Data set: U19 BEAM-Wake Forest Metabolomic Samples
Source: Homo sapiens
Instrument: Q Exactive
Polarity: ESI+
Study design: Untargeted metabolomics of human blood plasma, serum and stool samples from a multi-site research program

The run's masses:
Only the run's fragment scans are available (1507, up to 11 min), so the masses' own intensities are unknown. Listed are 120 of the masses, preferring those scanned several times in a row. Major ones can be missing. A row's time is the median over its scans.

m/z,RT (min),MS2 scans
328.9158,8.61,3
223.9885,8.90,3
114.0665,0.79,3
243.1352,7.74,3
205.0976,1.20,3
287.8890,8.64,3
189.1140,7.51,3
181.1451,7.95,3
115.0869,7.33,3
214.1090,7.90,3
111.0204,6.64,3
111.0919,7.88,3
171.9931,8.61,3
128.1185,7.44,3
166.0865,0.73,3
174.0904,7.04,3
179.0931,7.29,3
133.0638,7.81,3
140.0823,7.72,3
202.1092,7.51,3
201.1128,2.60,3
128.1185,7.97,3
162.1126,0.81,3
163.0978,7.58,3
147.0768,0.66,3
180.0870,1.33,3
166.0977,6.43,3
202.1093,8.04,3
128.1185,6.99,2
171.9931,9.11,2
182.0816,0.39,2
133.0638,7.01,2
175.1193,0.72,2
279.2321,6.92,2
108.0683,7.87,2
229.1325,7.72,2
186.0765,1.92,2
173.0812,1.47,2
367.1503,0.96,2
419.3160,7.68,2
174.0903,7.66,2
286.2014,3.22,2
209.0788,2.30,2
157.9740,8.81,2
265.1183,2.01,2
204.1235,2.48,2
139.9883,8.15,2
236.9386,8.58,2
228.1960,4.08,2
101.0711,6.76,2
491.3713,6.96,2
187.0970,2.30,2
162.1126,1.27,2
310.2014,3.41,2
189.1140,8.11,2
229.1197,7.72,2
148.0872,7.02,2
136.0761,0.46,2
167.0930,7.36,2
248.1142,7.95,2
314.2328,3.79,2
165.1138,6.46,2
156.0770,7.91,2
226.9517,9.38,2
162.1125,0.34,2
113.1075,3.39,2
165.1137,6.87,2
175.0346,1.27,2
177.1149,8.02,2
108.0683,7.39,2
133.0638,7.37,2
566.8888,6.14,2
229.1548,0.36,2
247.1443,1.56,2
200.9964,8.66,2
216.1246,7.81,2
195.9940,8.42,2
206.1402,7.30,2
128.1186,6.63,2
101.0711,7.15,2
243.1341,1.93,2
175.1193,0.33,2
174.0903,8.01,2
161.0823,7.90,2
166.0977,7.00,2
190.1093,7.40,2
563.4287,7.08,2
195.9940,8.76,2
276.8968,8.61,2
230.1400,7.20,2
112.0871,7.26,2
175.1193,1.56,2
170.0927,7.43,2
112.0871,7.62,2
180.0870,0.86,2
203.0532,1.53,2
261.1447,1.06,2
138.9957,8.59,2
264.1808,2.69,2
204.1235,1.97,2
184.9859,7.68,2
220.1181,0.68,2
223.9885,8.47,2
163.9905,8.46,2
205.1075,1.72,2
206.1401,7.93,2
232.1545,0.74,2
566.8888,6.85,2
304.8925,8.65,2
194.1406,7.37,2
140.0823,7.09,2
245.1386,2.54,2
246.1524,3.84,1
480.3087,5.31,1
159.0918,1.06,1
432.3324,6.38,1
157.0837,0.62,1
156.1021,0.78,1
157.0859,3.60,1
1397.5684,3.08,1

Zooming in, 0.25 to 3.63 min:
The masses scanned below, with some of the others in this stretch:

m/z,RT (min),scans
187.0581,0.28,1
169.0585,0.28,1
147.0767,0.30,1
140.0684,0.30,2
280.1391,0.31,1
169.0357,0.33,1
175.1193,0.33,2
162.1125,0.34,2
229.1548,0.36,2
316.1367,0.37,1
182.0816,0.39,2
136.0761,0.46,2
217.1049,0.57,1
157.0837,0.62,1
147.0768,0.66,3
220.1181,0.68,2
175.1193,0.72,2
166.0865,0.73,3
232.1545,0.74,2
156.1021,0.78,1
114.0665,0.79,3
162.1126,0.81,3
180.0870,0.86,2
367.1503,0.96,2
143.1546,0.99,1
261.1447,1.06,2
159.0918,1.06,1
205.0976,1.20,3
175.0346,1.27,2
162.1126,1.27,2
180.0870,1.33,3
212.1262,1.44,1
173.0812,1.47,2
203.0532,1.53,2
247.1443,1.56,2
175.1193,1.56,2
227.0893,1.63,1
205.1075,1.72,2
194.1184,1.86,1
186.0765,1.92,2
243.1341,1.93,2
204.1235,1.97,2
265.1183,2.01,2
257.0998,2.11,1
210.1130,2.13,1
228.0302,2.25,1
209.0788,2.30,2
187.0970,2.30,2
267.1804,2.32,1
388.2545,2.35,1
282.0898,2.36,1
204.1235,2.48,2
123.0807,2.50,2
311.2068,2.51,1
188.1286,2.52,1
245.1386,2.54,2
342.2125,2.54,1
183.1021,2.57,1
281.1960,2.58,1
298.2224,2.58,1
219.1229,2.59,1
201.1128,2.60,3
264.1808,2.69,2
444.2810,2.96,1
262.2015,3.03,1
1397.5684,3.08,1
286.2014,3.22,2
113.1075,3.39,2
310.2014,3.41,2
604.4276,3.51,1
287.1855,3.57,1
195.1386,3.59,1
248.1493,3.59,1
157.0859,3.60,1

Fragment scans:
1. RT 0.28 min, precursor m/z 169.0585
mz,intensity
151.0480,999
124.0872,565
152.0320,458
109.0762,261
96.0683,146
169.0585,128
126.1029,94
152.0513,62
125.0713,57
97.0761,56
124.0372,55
Best structure, with high confidence: Glutamine, NC(=O)CCC(N)C(=O)O (C5H10N2O3, [M+Na]+). Estimated probability 0.94. Class: Carboxylic acids and derivatives.
Fragment ions:
  m/z 124.0372 C4H7NNaO2+ loss of CH3NO
  m/z 151.0480 C5H8N2NaO2+ loss of H2O
  m/z 152.0320 C5H7NNaO3+ loss of NH3
  m/z 169.0585 C5H10N2NaO3+ precursor
Candidates for C5H10N2O3 [M+Na]+, with the chance of each:
  0.94 Glutamine, NC(=O)CCC(N)C(=O)O
  0.06 not listed

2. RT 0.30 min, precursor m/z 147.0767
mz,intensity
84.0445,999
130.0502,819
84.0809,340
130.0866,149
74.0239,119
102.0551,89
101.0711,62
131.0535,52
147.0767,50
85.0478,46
Comes out with scan 1, and together they fit one molecule, C5H10N2O3, as [M+Na]+ there and [M+H]+ here. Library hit: Glutamine; C5H10N2O3; [M+H]+; N=C(O)CCC(N)C(=O)O. Belongs to Organic acids and derivatives / Carboxylic acids and derivatives.
Fragment ions:
  m/z 84.0445 C4H6NO+ loss of CH5NO2
  m/z 101.0711 C4H9N2O+ loss of CH2O2
  m/z 102.0551 C4H8NO2+ loss of CH3NO
  m/z 130.0502 C5H8NO3+ loss of NH3
  m/z 147.0767 C5H11N2O3+ precursor

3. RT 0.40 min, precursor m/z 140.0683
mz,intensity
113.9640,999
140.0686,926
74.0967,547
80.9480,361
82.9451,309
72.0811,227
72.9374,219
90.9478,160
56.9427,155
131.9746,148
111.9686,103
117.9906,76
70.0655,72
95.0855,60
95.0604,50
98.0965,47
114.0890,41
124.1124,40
Reads as inorganic or metal-containing ion. A better scan would help confirm this. Estimated probability 0.78.

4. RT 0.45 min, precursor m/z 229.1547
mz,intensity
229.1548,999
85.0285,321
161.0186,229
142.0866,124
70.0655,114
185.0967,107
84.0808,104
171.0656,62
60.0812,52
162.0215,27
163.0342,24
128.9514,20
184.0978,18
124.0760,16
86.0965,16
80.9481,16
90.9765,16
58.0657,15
Composition C11H21N2O3+; not identified further. Estimated probability 0.92.
Fragment ions:
  m/z 58.0657 C3H8N+
  m/z 60.0812 C3H10N+
  m/z 70.0655 C4H8N+
  m/z 84.0808 C5H10N+
  m/z 85.0285 C4H5O2+
  m/z 86.0965 C5H12N+
  m/z 124.0760 C7H10NO+
  m/z 142.0866 C7H12NO2+ loss of C4H9NO
  m/z 184.0978 C9H14NO3+ loss of C2H7N
  m/z 229.1548 C11H21N2O3+ precursor

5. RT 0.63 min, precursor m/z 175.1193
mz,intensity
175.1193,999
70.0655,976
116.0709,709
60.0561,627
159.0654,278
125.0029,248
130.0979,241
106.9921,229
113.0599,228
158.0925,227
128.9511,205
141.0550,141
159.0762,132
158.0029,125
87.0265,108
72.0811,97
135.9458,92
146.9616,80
Formula C6H14N4O2, ion [M+H]+. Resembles Arginine (N=C(N)NCCCC(N)C(=O)O) but not peak for peak; possibly an isomer. Belongs to Organic acids and derivatives / Carboxylic acids and derivatives.
Fragment ions:
  m/z 70.0655 C4H8N+
  m/z 72.0811 C4H10N+
  m/z 116.0709 C5H10NO2+ loss of CH5N3
  m/z 130.0979 C5H12N3O+ loss of CH3NO
  m/z 158.0925 C6H12N3O2+ loss of NH3
  m/z 175.1193 C6H15N4O2+ precursor

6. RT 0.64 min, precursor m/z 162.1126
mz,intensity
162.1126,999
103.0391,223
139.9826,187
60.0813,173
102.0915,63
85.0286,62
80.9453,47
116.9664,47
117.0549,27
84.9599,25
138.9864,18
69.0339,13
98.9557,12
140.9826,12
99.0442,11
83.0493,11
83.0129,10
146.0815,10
Composition C7H16NO3+; not identified further. Estimated probability 1.00.
Fragment ions:
  m/z 60.0813 C3H10N+
  m/z 69.0339 C4H5O+
  m/z 83.0129 C4H3O2+
  m/z 83.0493 C5H7O+
  m/z 85.0286 C4H5O2+
  m/z 99.0442 C5H7O2+
  m/z 102.0915 C5H12NO+ loss of C2H4O2
  m/z 103.0391 C4H7O3+ loss of C3H9N
  m/z 117.0549 C5H9O3+ loss of C2H7N
  m/z 146.0815 C6H12NO3+ loss of CH4
  m/z 162.1126 C7H16NO3+ precursor

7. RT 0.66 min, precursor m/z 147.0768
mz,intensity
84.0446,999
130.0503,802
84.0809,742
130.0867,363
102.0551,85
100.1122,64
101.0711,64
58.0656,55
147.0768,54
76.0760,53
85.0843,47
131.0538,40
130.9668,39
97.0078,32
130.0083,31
Best structure, with high confidence: Glutamine, NC(=O)CCC(N)C(=O)O (C5H10N2O3, [M+H]+). Estimated probability 0.95. Class: Carboxylic acids and derivatives.
Fragment ions:
  m/z 58.0656 C3H8N+ loss of C2H3NO3
  m/z 76.0760 C3H10NO+ loss of C2HNO2
  m/z 84.0446 C4H6NO+ loss of CH5NO2
  m/z 101.0711 C4H9N2O+ loss of CH2O2
  m/z 102.0551 C4H8NO2+ loss of CH3NO
  m/z 130.0503 C5H8NO3+ loss of NH3
  m/z 147.0768 C5H11N2O3+ precursor
Candidates for C5H10N2O3 [M+H]+, with the chance of each:
  0.95 Glutamine, NC(=O)CCC(N)C(=O)O
  0.05 not listed

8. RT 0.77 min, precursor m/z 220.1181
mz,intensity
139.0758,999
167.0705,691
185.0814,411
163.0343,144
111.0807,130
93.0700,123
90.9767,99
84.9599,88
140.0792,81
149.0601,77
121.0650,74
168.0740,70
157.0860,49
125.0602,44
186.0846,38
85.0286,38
C9H18NO5+; most likely C9H14O5 as [M+NH4]+. No structure assigned. Estimated probability 0.97.
Fragment ions:
  m/z 93.0700 C7H9+
  m/z 111.0807 C7H11O+
  m/z 121.0650 C8H9O+
  m/z 125.0602 C7H9O2+
  m/z 139.0758 C8H11O2+
  m/z 149.0601 C9H9O2+
  m/z 157.0860 C8H13O3+ loss of CH5NO2
  m/z 167.0705 C9H11O3+ loss of 2 H2O + NH3
  m/z 185.0814 C9H13O4+ loss of H2O + NH3
Candidates for C9H14O5 [M+NH4]+, with the chance of each:
  0.08 4-oxononanedioic acid, O=C(O)CCCCC(=O)CCC(=O)O
  0.05 5-oxononanedioic acid, O=C(O)CCCC(=O)CCCC(=O)O
  0.87 not listed

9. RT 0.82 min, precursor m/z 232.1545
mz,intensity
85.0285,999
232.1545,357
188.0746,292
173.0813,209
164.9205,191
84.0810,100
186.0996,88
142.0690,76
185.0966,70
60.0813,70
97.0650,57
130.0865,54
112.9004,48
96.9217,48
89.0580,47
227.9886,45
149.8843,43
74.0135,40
acylcarnitine; CAR 4:0; C11H21NO4; [M+H]+.
Fragment ions:
  m/z 60.0813 C3H10N+
  m/z 84.0810 C5H10N+
  m/z 85.0285 C4H5O2+
  m/z 97.0650 C6H9O+
  m/z 130.0865 C6H12NO2+
  m/z 173.0813 C8H13O4+ loss of C3H9N
  m/z 232.1545 C11H22NO4+ precursor

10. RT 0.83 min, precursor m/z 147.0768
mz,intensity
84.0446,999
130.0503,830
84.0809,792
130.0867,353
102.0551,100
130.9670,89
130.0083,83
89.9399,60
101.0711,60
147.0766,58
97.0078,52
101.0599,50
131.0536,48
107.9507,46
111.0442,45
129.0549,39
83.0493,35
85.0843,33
Best structure, with high confidence: Glutamine, NC(=O)CCC(N)C(=O)O (C5H10N2O3, [M+H]+). Estimated probability 0.94. Class: Carboxylic acids and derivatives.
Fragment ions:
  m/z 84.0446 C4H6NO+ loss of CH5NO2
  m/z 101.0711 C4H9N2O+ loss of CH2O2
  m/z 102.0551 C4H8NO2+ loss of CH3NO
  m/z 130.0503 C5H8NO3+ loss of NH3
  m/z 147.0766 C5H11N2O3+ precursor
Candidates for C5H10N2O3 [M+H]+, with the chance of each:
  0.94 Glutamine, NC(=O)CCC(N)C(=O)O
  0.06 not listed

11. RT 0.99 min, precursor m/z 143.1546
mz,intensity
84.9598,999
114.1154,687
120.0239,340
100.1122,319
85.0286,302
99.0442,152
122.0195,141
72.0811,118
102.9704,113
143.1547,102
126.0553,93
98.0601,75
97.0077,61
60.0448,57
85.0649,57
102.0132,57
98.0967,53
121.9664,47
C8H19N2+; most likely C8H18N2 as [M+H]+. No structure assigned. Much of the strong signal is not assigned to this ion.

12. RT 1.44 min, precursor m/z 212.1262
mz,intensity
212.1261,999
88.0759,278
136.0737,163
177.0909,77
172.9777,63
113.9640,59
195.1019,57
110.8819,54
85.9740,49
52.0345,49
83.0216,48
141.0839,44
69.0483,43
Tentative composition C9H19NNaO3+. This ion alone may not settle the call.

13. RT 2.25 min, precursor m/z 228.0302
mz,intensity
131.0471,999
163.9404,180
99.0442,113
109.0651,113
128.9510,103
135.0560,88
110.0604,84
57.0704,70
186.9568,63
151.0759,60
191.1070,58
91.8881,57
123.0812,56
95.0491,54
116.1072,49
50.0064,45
Formula candidates: C7H11NNaO4S+ 0.09.

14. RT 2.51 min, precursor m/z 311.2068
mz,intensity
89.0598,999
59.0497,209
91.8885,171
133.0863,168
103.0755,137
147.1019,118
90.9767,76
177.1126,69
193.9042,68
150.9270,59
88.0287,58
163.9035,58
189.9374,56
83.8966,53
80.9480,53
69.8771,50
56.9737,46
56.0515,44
C14H31O7+; most likely C14H30O7 as [M+H]+. No structure assigned. A better scan would help confirm this. Estimated probability 0.92.
Fragment ions:
  m/z 59.0497 C3H7O+
  m/z 89.0598 C4H9O2+
  m/z 103.0755 C5H11O2+
  m/z 133.0863 C6H13O3+
  m/z 147.1019 C7H15O3+
  m/z 177.1126 C8H17O4+
Candidates for C14H30O7 [M+H]+, with the chance of each:
  0.09 COCCOCCOCCOCCOCCOCCOC
  0.03 CC(O)COC(C)COCCOCCOCCOCCO (in silico)
  0.88 not listed

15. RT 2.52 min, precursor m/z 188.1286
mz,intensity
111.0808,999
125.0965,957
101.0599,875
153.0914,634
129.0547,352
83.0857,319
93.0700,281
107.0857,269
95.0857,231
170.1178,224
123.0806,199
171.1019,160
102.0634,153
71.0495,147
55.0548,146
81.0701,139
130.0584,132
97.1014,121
Composition C9H18NO3+; not identified further. Estimated probability 0.99.
Fragment ions:
  m/z 55.0548 C4H7+
  m/z 71.0495 C4H7O+
  m/z 81.0701 C6H9+
  m/z 83.0857 C6H11+
  m/z 93.0700 C7H9+
  m/z 95.0857 C7H11+ loss of C2H7NO3
  m/z 97.1014 C7H13+ loss of C2H5NO3
  m/z 101.0599 C5H9O2+ loss of C4H9NO
  m/z 107.0857 C8H11+
  m/z 111.0808 C7H11O+ loss of C2H7NO2
  m/z 123.0806 C8H11O+
  m/z 125.0965 C8H13O+ loss of CH5NO2
  m/z 129.0547 C6H9O3+ loss of C3H9N
  m/z 153.0914 C9H13O2+ loss of H2O + NH3
  m/z 170.1178 C9H16NO2+ loss of H2O
  m/z 171.1019 C9H15O3+ loss of NH3

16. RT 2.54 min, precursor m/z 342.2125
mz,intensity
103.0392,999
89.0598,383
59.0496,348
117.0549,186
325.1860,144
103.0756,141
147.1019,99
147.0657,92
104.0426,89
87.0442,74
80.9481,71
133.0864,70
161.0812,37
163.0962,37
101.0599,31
C14H32NO8+; most likely C14H28O8 as [M+NH4]+. No structure assigned. Estimated probability 1.00. Class: Carboxylic acids and derivatives.
Fragment ions:
  m/z 59.0496 C3H7O+
  m/z 87.0442 C4H7O2+
  m/z 89.0598 C4H9O2+
  m/z 103.0392 C4H7O3+
  m/z 103.0756 C5H11O2+
  m/z 117.0549 C5H9O3+
  m/z 133.0864 C6H13O3+
  m/z 147.0657 C6H11O4+
  m/z 147.1019 C7H15O3+
  m/z 325.1860 C14H29O8+ loss of NH3
Candidates for C14H28O8 [M+NH4]+, with the chance of each:
  0.48 COCCOCCOCCOCCOCCOCC(=O)OC
  0.04 COCCOCCOCCOCCOCCOCCC(=O)O
  0.48 not listed

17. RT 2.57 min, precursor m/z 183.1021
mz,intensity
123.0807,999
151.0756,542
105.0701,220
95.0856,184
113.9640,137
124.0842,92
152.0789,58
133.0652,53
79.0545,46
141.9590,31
Composition C10H15O3+; not identified further. Possibly formed in the source. Estimated probability 0.98.
Fragment ions:
  m/z 79.0545 C6H7+
  m/z 95.0856 C7H11+ loss of C3H4O3
  m/z 105.0701 C8H9+ loss of C2H6O3
  m/z 123.0807 C8H11O+ loss of C2H4O2
  m/z 133.0652 C9H9O+
  m/z 151.0756 C9H11O2+ loss of CH4O

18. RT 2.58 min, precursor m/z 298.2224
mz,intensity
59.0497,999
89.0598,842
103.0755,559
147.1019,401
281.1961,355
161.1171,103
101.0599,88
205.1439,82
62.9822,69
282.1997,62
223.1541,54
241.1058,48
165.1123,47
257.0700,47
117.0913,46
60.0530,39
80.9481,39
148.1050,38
C13H32NO6+; most likely C13H28O6 as [M+NH4]+. No structure assigned. Estimated probability 0.99. Class: Organooxygen compounds.
Fragment ions:
  m/z 59.0497 C3H7O+
  m/z 89.0598 C4H9O2+
  m/z 101.0599 C5H9O2+
  m/z 103.0755 C5H11O2+
  m/z 117.0913 C6H13O2+
  m/z 147.1019 C7H15O3+
  m/z 161.1171 C8H17O3+
  m/z 165.1123 C7H17O4+
  m/z 205.1439 C10H21O4+
  m/z 223.1541 C10H23O5+ loss of C3H9NO
  m/z 281.1961 C13H29O6+ loss of NH3
Candidates for C13H28O6 [M+NH4]+, with the chance of each:
  0.09 COCCOCCCOCCOCCOCCOC (in silico)
  0.03 OCCCOCCCOCCCOCCOCCO (in silico)
  0.88 not listed

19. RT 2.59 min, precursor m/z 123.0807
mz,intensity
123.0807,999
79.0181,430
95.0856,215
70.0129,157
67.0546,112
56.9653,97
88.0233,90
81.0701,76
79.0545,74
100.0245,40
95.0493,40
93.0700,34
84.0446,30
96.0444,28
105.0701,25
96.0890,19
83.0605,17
Composition C8H11O+; not identified further. Possibly formed in the source. Estimated probability 1.00.
Fragment ions:
  m/z 67.0546 C5H7+ loss of C3H4O
  m/z 79.0181 C5H3O+ loss of C3H8
  m/z 79.0545 C6H7+ loss of C2H4O
  m/z 81.0701 C6H9+ loss of C2H2O
  m/z 93.0700 C7H9+ loss of CH2O
  m/z 95.0493 C6H7O+ loss of C2H4
  m/z 95.0856 C7H11+ loss of CO
  m/z 105.0701 C8H9+ loss of H2O
  m/z 123.0807 C8H11O+ precursor

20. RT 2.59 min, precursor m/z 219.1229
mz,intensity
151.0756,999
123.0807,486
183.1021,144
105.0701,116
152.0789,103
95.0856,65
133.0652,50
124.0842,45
C10H19O5+; most likely C10H18O5 as [M+H]+. No structure assigned. Estimated probability 0.99. Class: Hydroxy acids and derivatives.
Fragment ions:
  m/z 95.0856 C7H11+
  m/z 105.0701 C8H9+
  m/z 123.0807 C8H11O+
  m/z 133.0652 C9H9O+
  m/z 151.0756 C9H11O2+
  m/z 183.1021 C10H15O3+ loss of 2 H2O

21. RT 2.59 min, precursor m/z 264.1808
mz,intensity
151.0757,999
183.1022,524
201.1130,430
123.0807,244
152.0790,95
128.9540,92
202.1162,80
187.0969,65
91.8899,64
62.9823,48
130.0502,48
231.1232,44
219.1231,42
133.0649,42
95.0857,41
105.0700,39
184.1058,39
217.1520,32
C12H26NO5+; most likely C12H22O5 as [M+NH4]+. No structure assigned. Estimated probability 0.97.
Fragment ions:
  m/z 95.0857 C7H11+
  m/z 123.0807 C8H11O+
  m/z 133.0649 C9H9O+
  m/z 151.0757 C9H11O2+
  m/z 183.1022 C10H15O3+
  m/z 187.0969 C9H15O4+
  m/z 201.1130 C10H17O4+
  m/z 219.1231 C10H19O5+ loss of C2H7N

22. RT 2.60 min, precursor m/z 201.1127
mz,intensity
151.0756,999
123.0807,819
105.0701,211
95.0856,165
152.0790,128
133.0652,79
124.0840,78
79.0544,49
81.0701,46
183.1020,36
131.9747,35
Appears at about the same time as scan 20, and the two masses fit one molecule, C10H18O5, as [M+H]+ there and [M+H-H2O]+ here. So this ion is probably C10H17O4+.
Fragment ions:
  m/z 79.0544 C6H7+
  m/z 81.0701 C6H9+
  m/z 95.0856 C7H11+
  m/z 105.0701 C8H9+
  m/z 123.0807 C8H11O+ loss of C2H6O3
  m/z 133.0652 C9H9O+
  m/z 151.0756 C9H11O2+
Candidates for C10H16O4 [M+H]+, with the chance of each:
  0.13 COC(=O)C1C(CC=O)CC(O)C1C
  0.05 COC(=O)C1CC2CCC1C(O)C2O
  0.04 2-(4-methoxycarbonylcyclohexyl)acetic acid, COC(=O)C1CCC(CC(=O)O)CC1
  0.03 methyl 5-(5-oxooxolan-2-yl)pentanoate, COC(=O)CCCCC1CCC(=O)O1
  0.75 not listed

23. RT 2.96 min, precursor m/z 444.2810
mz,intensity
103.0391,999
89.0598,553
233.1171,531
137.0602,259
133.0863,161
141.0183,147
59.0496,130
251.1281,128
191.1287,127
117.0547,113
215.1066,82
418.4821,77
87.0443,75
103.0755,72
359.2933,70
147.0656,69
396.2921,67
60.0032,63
C19H42NO10+; most likely C19H38O10 as [M+NH4]+. No structure assigned. Estimated probability 0.92. Class: Carboxylic acids and derivatives. A better scan would help confirm this.
Fragment ions:
  m/z 59.0496 C3H7O+
  m/z 87.0443 C4H7O2+
  m/z 89.0598 C4H9O2+
  m/z 103.0391 C4H7O3+
  m/z 103.0755 C5H11O2+
  m/z 117.0547 C5H9O3+
  m/z 133.0863 C6H13O3+
  m/z 137.0602 C8H9O2+
  m/z 141.0183 C6H5O4+
  m/z 147.0656 C6H11O4+
  m/z 191.1287 C9H19O4+
  m/z 215.1066 C14H15O2+
  m/z 233.1171 C14H17O3+
Candidates for C19H38O10 [M+NH4]+, with the chance of each:
  0.24 CCOC(=O)COCCOCCOCCOCCOCCOCCOCCOC
  0.04 CCOCCOCCOCCOCCOCCOCCOCCOCC(=O)OC
  0.72 not listed

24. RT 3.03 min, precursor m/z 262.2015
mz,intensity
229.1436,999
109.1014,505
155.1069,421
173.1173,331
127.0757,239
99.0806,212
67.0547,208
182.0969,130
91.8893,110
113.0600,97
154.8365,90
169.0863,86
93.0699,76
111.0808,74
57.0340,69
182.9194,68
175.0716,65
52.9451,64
Composition C13H28NO4+; not identified further. This ion alone may not settle the call. Much of the strong signal is not assigned to this ion.

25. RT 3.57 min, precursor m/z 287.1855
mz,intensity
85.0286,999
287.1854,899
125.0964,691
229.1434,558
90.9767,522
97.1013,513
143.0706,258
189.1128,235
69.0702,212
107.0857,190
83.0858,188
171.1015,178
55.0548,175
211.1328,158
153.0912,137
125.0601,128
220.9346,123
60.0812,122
Tentative composition C15H27O5+. This spectrum alone may not be enough to confirm it. Estimated probability 0.54.
Fragment ions:
  m/z 55.0548 C4H7+
  m/z 69.0702 C5H9+
  m/z 83.0858 C6H11+
  m/z 85.0286 C4H5O2+
  m/z 97.1013 C7H13+
  m/z 107.0857 C8H11+
  m/z 125.0601 C7H9O2+
  m/z 125.0964 C8H13O+
  m/z 143.0706 C7H11O3+
  m/z 153.0912 C9H13O2+
  m/z 171.1015 C9H15O3+
  m/z 189.1128 C9H17O4+ loss of C6H10O
  m/z 211.1328 C12H19O3+ loss of C3H8O2
  m/z 229.1434 C12H21O4+ loss of C3H6O
  m/z 287.1854 C15H27O5+ precursor

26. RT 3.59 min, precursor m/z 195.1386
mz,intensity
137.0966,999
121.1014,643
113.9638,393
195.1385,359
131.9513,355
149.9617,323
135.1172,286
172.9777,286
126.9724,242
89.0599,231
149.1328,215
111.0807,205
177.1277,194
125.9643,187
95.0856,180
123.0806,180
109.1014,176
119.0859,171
C12H19O2+; most likely C12H18O2 as [M+H]+. No structure assigned. Estimated probability 0.82.
Fragment ions:
  m/z 95.0856 C7H11+
  m/z 109.1014 C8H13+ loss of C4H6O2
  m/z 111.0807 C7H11O+ loss of C5H8O
  m/z 119.0859 C9H11+ loss of C3H8O2
  m/z 121.1014 C9H13+ loss of C3H6O2
  m/z 123.0806 C8H11O+ loss of C4H8O
  m/z 135.1172 C10H15+ loss of C2H4O2
  m/z 137.0966 C9H13O+ loss of C3H6O
  m/z 149.1328 C11H17+ loss of CH2O2
  m/z 177.1277 C12H17O+ loss of H2O
  m/z 195.1385 C12H19O2+ precursor

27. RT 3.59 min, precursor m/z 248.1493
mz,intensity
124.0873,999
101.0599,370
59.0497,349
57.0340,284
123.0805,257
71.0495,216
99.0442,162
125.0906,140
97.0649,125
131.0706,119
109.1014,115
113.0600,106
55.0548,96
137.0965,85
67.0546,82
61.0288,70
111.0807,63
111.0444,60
Tentative composition C11H22NO5+. A better scan would help confirm this. Estimated probability 0.73.
Fragment ions:
  m/z 55.0548 C4H7+
  m/z 57.0340 C3H5O+
  m/z 59.0497 C3H7O+
  m/z 61.0288 C2H5O2+
  m/z 67.0546 C5H7+
  m/z 71.0495 C4H7O+
  m/z 97.0649 C6H9O+
  m/z 99.0442 C5H7O2+
  m/z 101.0599 C5H9O2+
  m/z 109.1014 C8H13+
  m/z 111.0444 C6H7O2+
  m/z 111.0807 C7H11O+
  m/z 113.0600 C6H9O2+
  m/z 123.0805 C8H11O+
  m/z 131.0706 C6H11O3+
  m/z 137.0965 C9H13O+

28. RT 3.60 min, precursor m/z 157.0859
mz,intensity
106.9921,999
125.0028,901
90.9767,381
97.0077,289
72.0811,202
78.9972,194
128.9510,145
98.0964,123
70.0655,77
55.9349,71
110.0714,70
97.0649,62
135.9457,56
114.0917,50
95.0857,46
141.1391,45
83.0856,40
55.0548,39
Tentative composition C8H13O3+. This spectrum alone may not be enough to confirm it. Much of the strong signal is not assigned to this ion.

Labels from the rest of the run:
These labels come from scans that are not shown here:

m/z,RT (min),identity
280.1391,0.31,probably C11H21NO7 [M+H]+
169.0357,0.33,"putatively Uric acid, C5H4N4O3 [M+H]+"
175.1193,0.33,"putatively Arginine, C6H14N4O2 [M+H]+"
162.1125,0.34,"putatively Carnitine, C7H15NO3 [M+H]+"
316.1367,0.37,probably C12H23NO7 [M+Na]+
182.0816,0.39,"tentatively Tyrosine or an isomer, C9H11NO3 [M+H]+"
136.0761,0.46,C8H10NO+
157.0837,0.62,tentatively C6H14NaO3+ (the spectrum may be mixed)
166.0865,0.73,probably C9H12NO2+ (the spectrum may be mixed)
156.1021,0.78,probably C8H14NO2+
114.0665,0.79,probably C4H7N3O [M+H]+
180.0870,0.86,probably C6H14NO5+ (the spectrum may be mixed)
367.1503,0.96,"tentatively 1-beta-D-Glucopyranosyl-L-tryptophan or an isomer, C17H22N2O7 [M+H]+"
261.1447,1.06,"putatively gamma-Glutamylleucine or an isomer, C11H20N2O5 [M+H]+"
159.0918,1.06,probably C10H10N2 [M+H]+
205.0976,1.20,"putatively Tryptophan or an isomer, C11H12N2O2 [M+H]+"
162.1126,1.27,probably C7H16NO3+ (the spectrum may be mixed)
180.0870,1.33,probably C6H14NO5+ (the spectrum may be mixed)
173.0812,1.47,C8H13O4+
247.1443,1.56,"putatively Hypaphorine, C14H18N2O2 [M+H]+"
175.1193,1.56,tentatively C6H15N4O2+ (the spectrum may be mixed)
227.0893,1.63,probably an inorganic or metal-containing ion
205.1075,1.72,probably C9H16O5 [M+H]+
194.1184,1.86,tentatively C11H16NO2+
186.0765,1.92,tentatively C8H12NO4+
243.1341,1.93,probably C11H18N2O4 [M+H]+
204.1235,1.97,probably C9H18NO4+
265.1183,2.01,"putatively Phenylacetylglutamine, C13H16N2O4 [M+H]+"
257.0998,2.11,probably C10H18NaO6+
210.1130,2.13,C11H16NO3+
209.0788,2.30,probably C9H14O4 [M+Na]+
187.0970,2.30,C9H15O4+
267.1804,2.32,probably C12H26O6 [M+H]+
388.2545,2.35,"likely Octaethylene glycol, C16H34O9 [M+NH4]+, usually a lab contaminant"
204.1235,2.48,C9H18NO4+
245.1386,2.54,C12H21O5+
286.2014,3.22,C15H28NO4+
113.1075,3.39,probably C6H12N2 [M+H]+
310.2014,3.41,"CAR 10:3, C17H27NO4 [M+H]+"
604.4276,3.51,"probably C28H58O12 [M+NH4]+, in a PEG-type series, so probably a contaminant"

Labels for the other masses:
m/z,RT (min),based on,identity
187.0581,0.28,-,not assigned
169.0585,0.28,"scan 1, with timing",probably [M+Na]+ of the molecule that gives 147.0767 (putatively Glutamine)
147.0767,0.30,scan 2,"putatively Glutamine, C5H10N2O3 [M+H]+"
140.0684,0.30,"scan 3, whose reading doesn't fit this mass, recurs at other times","not assigned (perhaps background, or a peak's tail)"
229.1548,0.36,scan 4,C11H21N2O3+
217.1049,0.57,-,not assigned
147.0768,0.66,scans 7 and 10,"Glutamine, C5H10N2O3 [M+H]+"
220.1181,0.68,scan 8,probably C9H14O5 [M+NH4]+
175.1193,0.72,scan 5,"tentatively Arginine or an isomer, C6H14N4O2 [M+H]+"
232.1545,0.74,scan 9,"CAR 4:0, C11H21NO4 [M+H]+"
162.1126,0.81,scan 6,C7H16NO3+
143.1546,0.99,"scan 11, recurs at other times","probably C8H18N2 [M+H]+ (the spectrum may be mixed) (perhaps background, or a peak's tail)"
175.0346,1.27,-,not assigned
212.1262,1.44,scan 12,tentatively C9H19NNaO3+
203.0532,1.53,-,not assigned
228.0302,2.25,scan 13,not assigned
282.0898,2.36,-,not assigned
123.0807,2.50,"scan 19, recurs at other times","C8H11O+ (perhaps background, or a peak's tail)"
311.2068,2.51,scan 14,probably C14H30O7 [M+H]+
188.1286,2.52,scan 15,C9H18NO3+
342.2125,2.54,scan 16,probably C14H28O8 [M+NH4]+
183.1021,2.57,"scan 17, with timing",probably [M+H-2H2O]+ of the molecule that gives 219.1229 (C10H18O5)
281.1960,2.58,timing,"probably [M+H]+ of the molecule that gives 298.2224 (C13H28O6), in a PEG-type series, so probably a contaminant"
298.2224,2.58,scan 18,"probably C13H28O6 [M+NH4]+, in a PEG-type series, so probably a contaminant"
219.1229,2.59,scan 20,probably C10H18O5 [M+H]+
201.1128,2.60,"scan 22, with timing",probably [M+H-H2O]+ of the molecule that gives 219.1229 (C10H18O5)
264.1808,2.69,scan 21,probably C12H22O5 [M+NH4]+
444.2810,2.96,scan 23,probably C19H38O10 [M+NH4]+
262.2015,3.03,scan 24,probably C13H28NO4+ (the spectrum may be mixed)
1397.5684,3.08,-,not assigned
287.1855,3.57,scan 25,tentatively C15H27O5+
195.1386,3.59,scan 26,probably C12H18O2 [M+H]+
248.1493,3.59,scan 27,tentatively C11H22NO5+
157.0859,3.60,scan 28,tentatively C8H13O3+ (the spectrum may be mixed)

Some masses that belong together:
- At 0.30 min, 2 masses probably come from one molecule, putatively Glutamine (C5H10N2O3): 147.0767 [M+H]+ and 169.0585 [M+Na]+.
- At 2.58 min, 2 masses probably come from one molecule, C13H28O6, in a PEG-type series, so probably a contaminant: 298.2224 [M+NH4]+ and 281.1960 [M+H]+.
- At 2.59 min, 3 masses probably come from one molecule, C10H18O5: 219.1229 [M+H]+, 201.1128 [M+H-H2O]+ and 183.1021 [M+H-2H2O]+.